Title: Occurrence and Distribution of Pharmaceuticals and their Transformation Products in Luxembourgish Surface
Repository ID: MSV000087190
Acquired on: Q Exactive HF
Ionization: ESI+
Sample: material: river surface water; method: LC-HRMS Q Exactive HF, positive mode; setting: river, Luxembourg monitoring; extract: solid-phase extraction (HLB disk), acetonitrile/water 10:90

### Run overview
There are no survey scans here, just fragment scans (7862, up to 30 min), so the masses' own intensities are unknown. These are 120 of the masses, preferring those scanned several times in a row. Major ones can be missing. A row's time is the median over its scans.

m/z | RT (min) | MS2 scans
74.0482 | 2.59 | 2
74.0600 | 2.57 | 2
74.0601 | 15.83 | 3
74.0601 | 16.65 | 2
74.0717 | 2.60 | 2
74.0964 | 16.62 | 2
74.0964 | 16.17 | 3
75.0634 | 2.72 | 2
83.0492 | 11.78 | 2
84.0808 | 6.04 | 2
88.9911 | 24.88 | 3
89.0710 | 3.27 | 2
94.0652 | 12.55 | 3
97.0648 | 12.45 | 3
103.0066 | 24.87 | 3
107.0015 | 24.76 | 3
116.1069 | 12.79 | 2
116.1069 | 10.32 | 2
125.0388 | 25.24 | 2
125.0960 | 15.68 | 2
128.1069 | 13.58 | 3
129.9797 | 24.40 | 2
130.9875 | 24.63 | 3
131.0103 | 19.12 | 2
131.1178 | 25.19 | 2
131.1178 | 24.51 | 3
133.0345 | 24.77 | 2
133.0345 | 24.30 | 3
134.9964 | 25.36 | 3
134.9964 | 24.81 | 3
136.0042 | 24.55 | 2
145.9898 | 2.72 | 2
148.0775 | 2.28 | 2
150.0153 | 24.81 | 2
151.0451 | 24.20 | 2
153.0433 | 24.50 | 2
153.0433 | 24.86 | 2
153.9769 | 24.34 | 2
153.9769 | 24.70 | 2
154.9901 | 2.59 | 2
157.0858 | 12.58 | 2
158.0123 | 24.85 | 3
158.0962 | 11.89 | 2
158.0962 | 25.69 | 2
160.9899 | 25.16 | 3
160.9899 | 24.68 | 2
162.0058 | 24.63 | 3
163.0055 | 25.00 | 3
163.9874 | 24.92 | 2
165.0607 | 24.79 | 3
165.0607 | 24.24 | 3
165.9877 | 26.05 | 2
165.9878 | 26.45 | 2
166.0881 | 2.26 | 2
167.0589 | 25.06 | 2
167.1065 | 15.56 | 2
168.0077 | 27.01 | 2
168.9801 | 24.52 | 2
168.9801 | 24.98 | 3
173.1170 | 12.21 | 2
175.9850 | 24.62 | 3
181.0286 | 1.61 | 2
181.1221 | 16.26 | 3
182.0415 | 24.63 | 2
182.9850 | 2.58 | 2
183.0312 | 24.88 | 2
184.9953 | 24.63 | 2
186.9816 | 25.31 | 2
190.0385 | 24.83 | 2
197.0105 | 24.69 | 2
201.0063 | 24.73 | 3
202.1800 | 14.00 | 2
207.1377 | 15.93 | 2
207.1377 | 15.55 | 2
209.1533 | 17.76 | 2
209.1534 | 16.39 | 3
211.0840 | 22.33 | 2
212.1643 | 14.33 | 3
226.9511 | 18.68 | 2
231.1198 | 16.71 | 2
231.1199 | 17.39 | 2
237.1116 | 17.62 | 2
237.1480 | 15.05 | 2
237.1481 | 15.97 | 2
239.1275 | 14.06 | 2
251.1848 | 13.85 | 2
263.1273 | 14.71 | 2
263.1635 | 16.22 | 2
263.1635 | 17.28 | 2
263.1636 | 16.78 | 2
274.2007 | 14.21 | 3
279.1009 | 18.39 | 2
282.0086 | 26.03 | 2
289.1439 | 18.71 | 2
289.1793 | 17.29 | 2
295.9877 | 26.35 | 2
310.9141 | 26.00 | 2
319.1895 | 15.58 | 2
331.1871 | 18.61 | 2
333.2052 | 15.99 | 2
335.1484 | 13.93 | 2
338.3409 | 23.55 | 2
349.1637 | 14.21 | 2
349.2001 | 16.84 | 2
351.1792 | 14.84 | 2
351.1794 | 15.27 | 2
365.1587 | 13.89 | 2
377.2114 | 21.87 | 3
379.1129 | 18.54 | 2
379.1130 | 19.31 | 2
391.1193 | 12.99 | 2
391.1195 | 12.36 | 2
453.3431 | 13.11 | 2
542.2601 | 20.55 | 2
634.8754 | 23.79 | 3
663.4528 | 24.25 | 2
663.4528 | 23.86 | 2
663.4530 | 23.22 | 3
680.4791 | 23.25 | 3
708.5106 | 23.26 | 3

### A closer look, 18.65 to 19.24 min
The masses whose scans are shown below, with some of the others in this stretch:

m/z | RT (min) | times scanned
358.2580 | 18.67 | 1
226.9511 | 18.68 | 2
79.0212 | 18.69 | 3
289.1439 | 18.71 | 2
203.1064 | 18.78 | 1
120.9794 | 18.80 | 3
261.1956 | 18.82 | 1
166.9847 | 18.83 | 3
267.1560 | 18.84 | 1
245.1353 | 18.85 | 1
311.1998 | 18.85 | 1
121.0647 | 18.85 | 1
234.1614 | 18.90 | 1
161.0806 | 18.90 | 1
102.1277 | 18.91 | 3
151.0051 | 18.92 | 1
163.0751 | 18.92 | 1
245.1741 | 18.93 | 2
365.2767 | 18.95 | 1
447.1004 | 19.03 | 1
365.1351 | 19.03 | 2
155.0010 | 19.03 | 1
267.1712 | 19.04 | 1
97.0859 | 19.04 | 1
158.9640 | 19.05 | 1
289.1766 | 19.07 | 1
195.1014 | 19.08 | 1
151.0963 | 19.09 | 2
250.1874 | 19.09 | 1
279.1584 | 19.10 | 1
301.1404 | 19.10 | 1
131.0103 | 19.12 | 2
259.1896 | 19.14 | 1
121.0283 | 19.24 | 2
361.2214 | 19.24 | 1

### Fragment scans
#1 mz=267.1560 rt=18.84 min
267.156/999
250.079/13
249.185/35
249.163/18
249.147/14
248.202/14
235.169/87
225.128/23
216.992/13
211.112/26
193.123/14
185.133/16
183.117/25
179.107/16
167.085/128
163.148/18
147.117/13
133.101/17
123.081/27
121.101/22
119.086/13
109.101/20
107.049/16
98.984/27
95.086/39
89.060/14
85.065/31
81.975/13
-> Ion formula probably C13H24NaO4+. Another ion of the same compound would help confirm this.

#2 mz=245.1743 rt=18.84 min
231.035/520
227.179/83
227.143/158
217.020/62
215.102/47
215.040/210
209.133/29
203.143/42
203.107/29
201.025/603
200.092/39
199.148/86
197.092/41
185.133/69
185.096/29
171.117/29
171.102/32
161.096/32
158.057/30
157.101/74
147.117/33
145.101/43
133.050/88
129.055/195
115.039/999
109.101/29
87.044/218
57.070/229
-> Likely formula C13H24O4 ([M+H]+, ion C13H25O4+). (p = 0.75). Likely class: Fatty Acyls. This scan alone may not settle the call.
Peak formulas, by exact mass:
57.070: C4H9+
87.044: C4H7O2+
115.039: C5H7O3+
129.055: C6H9O3+
133.050: C5H9O4+
145.101: C11H13+
157.101: C12H13+

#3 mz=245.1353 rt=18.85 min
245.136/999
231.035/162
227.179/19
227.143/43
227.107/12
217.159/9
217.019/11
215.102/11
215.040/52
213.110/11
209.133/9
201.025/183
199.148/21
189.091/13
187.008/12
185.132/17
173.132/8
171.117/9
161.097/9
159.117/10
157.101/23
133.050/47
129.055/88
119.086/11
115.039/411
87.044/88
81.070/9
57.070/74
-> By mass alone: 157.101 C12H13+, 57.070 C4H9+.

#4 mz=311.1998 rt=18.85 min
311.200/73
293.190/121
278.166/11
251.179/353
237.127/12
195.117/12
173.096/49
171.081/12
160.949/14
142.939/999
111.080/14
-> Ion formula probably C19H28NaO2+. Another ion of the same compound would help confirm this. Some main peaks are unassigned, so the spectrum may be mixed.

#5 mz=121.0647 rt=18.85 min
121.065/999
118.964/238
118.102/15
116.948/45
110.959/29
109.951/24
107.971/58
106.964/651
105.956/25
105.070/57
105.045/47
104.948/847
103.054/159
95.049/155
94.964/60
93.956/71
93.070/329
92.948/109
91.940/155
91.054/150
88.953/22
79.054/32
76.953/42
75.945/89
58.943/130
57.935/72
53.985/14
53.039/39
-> Ion formula probably C8H9O+. Some main peaks are unassigned, so the spectrum may be mixed.

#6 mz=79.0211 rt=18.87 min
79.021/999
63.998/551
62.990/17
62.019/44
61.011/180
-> C2H6OS, seen as [M+H]+; assigned to Dimethyl sulfoxide, C[S+](C)[O-]. (p = 0.90).
Peak formulas, by exact mass:
61.011: C2H5S+ loss of H2O
79.021: precursor
Possible structures for C2H6OS [M+H]+ (probability):
Dimethyl sulfoxide, C[S+](C)[O-], p=0.90
other, p=0.10

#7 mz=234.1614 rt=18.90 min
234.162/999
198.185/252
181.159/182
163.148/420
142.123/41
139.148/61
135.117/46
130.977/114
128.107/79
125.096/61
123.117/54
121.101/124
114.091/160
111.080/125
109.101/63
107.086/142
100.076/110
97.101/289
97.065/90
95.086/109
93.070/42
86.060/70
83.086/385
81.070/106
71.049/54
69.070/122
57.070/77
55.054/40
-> Mass differences fit HCl to 198.185. By mass alone: 163.148 C12H19+, 142.123 C8H16NO+, 139.148 C10H19+, 135.117 C10H15+, 128.107 C7H14NO+, 125.096 C8H13O+, 123.117 C9H15+, 121.101 C9H13+, 114.091 C6H12NO+, 111.080 C7H11O+, 109.101 C8H13+, 107.086 C8H11+, 100.076 C5H10NO+, 97.101 C7H13+, 97.065 C6H9O+, 95.086 C7H11+, 93.070 C7H9+, 86.060 C4H8NO+, 83.086 C6H11+, 81.070 C6H9+, 71.049 C4H7O+, 69.070 C5H9+, 57.070 C4H9+, 55.054 C4H7+.

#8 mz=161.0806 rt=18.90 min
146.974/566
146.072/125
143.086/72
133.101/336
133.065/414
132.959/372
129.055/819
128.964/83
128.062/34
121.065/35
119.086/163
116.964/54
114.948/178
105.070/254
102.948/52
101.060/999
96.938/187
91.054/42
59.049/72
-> Likely formula C7H12O4 ([M+H]+, ion C7H13O4+).

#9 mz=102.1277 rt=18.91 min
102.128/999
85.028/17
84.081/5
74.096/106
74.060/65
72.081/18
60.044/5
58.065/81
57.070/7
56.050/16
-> Tentatively Triethylamine, CCN(CC)CC (C6H15N, [M+H]+). (p = 0.56). Likely class: Organonitrogen compounds.
Peak formulas, by exact mass:
57.070: C4H9+ loss of C2H7N
58.065: C3H8N+ loss of C3H8
72.081: C4H10N+ loss of C2H6
74.096: C4H12N+ loss of C2H4
102.128: precursor
Possible structures for C6H15N [M+H]+ (probability):
Triethylamine, CCN(CC)CC, p=0.56
other, p=0.44

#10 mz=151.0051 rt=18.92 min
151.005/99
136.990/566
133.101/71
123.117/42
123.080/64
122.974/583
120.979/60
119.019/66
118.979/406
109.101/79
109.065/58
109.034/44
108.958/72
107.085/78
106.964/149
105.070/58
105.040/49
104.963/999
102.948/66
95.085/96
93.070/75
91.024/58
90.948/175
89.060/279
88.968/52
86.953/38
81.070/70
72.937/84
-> Likely inorganic or metal-containing ion. (p = 0.80)

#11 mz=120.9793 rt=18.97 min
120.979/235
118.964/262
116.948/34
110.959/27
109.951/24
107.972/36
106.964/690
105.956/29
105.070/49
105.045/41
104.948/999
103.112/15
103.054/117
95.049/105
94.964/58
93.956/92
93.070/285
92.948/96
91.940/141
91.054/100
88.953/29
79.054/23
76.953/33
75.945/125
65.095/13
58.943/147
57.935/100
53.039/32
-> Likely inorganic or metal-containing ion. (p = 0.80)

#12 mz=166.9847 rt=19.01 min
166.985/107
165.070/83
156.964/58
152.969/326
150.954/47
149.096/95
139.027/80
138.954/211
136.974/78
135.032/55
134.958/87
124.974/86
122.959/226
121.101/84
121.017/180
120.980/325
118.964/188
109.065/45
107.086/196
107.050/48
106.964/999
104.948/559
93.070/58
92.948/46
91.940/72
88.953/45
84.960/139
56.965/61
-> Likely inorganic or metal-containing ion. (p = 0.80)

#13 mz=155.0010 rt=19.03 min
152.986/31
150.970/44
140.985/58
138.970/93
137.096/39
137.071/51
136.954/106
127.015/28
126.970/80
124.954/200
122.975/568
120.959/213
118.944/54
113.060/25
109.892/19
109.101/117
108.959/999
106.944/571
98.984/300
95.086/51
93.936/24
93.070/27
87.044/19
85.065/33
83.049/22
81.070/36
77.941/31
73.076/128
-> Mass differences fit CH4O to 122.975, C2H6O to 108.959.

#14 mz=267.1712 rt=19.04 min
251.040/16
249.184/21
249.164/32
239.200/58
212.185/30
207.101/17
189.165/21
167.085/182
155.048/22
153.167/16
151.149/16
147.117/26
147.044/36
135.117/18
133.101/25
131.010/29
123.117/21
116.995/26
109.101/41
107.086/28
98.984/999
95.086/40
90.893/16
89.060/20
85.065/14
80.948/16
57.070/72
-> Likely Tributyl phosphate, CCCCOP(=O)(OCCCC)OCCCC (C12H27O4P, [M+H]+). (p = 0.79). Likely class: Organic phosphoric acids and derivatives.
Peak formulas, by exact mass:
57.070: C4H9+ (*CCCC)
98.984: H4O4P+
109.101: C8H13+
Possible structures for C12H27O4P [M+H]+ (probability):
Tributyl phosphate, CCCCOP(=O)(OCCCC)OCCCC, p=0.79
other, p=0.21

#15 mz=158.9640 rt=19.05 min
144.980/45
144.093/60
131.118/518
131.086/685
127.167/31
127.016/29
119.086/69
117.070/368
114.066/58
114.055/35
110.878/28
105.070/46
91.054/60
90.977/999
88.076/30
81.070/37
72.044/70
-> Likely salt cluster ion. This scan alone may not settle the call. (p = 0.78)

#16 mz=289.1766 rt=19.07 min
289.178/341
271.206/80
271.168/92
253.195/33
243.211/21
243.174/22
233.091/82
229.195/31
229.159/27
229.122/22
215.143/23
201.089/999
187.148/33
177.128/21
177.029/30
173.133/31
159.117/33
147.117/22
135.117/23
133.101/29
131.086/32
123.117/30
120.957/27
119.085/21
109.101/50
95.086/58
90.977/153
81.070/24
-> By mass alone: 109.101 C8H13+, 95.086 C7H11+.

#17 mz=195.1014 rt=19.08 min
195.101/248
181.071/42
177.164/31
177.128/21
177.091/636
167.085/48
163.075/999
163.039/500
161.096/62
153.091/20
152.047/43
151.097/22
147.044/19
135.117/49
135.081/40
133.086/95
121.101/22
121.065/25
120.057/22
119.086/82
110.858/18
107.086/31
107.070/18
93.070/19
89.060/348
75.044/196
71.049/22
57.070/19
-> Likely formula C11H14O3 ([M+H]+, ion C11H15O3+). (p = 0.82).
Peak formulas, by exact mass:
75.044: C3H7O2+
119.086: C9H11+ loss of C2H4O3
163.075: C10H11O2+ loss of CH4O
177.091: C11H13O2+ loss of H2O
195.101: precursor
Possible structures for C11H14O3 [M+H]+ (probability):
3,3-dimethoxy-1-phenylpropan-1-one, COC(CC(=O)c1ccccc1)OC, p=0.11
1-[3-(dimethoxymethyl)phenyl]ethanone, COC(OC)c1cccc(C(C)=O)c1, p=0.05
1-[4-(dimethoxymethyl)phenyl]ethanone, COC(OC)c1ccc(C(C)=O)cc1, p=0.03
other, p=0.81

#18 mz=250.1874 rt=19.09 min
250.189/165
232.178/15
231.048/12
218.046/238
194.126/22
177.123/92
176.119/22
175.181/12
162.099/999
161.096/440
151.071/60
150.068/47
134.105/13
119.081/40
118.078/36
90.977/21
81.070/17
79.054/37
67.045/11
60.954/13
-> Ion formula probably C16H25O2+. The selected precursor is its M+1 isotope peak.

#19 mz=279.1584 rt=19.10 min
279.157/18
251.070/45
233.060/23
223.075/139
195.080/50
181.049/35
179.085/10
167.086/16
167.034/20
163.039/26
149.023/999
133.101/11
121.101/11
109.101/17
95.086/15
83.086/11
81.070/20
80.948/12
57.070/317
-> Likely formula C16H22O4 ([M+H]+, ion C16H23O4+). (p = 0.97). Likely class: Benzene and substituted derivatives.
Peak formulas, by exact mass:
57.070: C4H9+
149.023: C8H5O3+
195.080: C14H11O+
279.157: precursor

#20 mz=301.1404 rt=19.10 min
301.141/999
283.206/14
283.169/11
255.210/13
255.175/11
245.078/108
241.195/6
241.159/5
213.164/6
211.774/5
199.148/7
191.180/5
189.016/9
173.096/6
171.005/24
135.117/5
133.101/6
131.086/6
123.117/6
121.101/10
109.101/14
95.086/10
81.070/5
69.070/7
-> Likely Dibutyl phthalate, CCCCOC(=O)c1ccccc1C(=O)OCCCC or a close isomer (C16H22O4, [M+Na]+). (p = 0.83). Likely class: Benzene and substituted derivatives.
Peak formulas, by exact mass:
69.070: C5H9+
81.070: C6H9+
95.086: C7H11+
109.101: C8H13+
121.101: C9H13+
123.117: C9H15+
131.086: C10H11+
133.101: C10H13+
135.117: C10H15+
173.096: C12H13O+
189.016: C8H6NaO4+
199.148: C15H19+
245.078: C12H14NaO4+ loss of C4H8
301.141: precursor

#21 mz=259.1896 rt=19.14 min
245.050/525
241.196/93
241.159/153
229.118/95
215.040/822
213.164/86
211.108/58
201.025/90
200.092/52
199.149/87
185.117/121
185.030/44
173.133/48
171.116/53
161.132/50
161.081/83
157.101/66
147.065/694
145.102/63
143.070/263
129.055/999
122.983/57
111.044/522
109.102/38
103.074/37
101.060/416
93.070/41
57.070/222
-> Likely formula C14H26O4 ([M+H]+, ion C14H27O4+). (p = 0.87).
Peak formulas, by exact mass:
57.070: C4H9+
93.070: C7H9+
101.060: C5H9O2+
111.044: C6H7O2+
129.055: C6H9O3+
143.070: C7H11O3+
145.102: C11H13+
147.065: C6H11O4+
157.101: C12H13+
161.081: C7H13O4+ loss of C7H14
161.132: C12H17+
171.116: C13H15+
173.133: C13H17+
185.117: C10H17O3+ loss of C4H10O
Possible structures for C14H26O4 [M+H]+ (probability):
Diisobutyl adipate, CC(C)COC(=O)CCCCC(=O)OCC(C)C, p=0.27
dibutyladipate, CCCCOC(=O)CCCCC(=O)OCCCC, p=0.13
other, p=0.60

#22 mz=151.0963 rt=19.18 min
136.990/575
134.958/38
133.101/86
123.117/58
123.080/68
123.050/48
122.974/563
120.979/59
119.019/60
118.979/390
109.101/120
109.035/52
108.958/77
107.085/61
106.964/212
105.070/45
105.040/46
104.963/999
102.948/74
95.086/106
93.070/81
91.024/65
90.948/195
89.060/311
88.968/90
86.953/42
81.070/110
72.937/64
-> Likely formula C6H14O4 ([M+H]+, ion C6H15O4+). Some main peaks are unassigned, so the spectrum may be mixed.

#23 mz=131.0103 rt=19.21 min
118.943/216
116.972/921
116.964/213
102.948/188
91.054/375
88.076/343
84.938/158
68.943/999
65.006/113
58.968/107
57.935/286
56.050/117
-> Likely inorganic or metal-containing ion. (p = 0.80)

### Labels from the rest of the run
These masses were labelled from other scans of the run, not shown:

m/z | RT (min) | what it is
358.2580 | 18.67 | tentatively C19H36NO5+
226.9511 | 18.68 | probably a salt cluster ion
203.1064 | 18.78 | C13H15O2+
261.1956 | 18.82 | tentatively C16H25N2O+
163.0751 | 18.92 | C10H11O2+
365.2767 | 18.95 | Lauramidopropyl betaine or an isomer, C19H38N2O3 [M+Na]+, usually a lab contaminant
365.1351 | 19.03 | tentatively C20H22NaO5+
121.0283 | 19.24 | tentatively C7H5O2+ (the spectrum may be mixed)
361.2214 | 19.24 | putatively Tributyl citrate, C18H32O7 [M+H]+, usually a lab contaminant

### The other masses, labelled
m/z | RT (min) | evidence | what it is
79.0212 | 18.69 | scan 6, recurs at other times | Dimethyl sulfoxide, C2H6OS [M+H]+, usually a lab contaminant (perhaps background, or a peak's tail)
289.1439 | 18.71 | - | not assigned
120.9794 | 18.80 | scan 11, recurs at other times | probably an inorganic or metal-containing ion (perhaps background, or a peak's tail)
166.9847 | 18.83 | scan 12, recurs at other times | probably an inorganic or metal-containing ion (perhaps background, or a peak's tail)
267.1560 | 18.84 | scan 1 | tentatively C13H24NaO4+
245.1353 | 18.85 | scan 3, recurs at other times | not assigned (perhaps background, or a peak's tail)
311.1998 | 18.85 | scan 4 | tentatively C19H28NaO2+ (the spectrum may be mixed)
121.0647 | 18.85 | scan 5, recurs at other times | tentatively C8H9O+ (the spectrum may be mixed) (perhaps background, or a peak's tail)
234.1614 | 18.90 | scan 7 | not assigned
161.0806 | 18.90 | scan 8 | probably C7H12O4 [M+H]+
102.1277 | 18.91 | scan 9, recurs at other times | tentatively Triethylamine, C6H15N [M+H]+, usually a lab contaminant (perhaps background, or a peak's tail)
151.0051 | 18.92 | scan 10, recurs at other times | probably an inorganic or metal-containing ion (perhaps background, or a peak's tail)
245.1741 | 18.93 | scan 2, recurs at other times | probably C13H24O4 [M+H]+ (perhaps background, or a peak's tail)
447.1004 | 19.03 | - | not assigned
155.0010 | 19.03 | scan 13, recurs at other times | not assigned (perhaps background, or a peak's tail)
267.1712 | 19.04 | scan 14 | likely Tributyl phosphate, C12H27O4P [M+H]+, usually a lab contaminant
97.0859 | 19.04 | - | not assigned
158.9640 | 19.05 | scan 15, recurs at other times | probably a salt cluster ion (perhaps background, or a peak's tail)
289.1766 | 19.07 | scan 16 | not assigned
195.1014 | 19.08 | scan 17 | probably C11H14O3 [M+H]+
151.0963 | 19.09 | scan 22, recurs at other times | probably C6H14O4 [M+H]+ (the spectrum may be mixed) (perhaps background, or a peak's tail)
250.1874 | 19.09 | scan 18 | perhaps an isotope peak of C16H25O2+
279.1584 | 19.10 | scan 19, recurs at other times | probably C16H22O4 [M+H]+ (perhaps background, or a peak's tail)
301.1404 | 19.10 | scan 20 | likely Dibutyl phthalate or an isomer, C16H22O4 [M+Na]+, usually a lab contaminant
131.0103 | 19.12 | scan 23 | probably an inorganic or metal-containing ion
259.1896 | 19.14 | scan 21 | probably C14H26O4 [M+H]+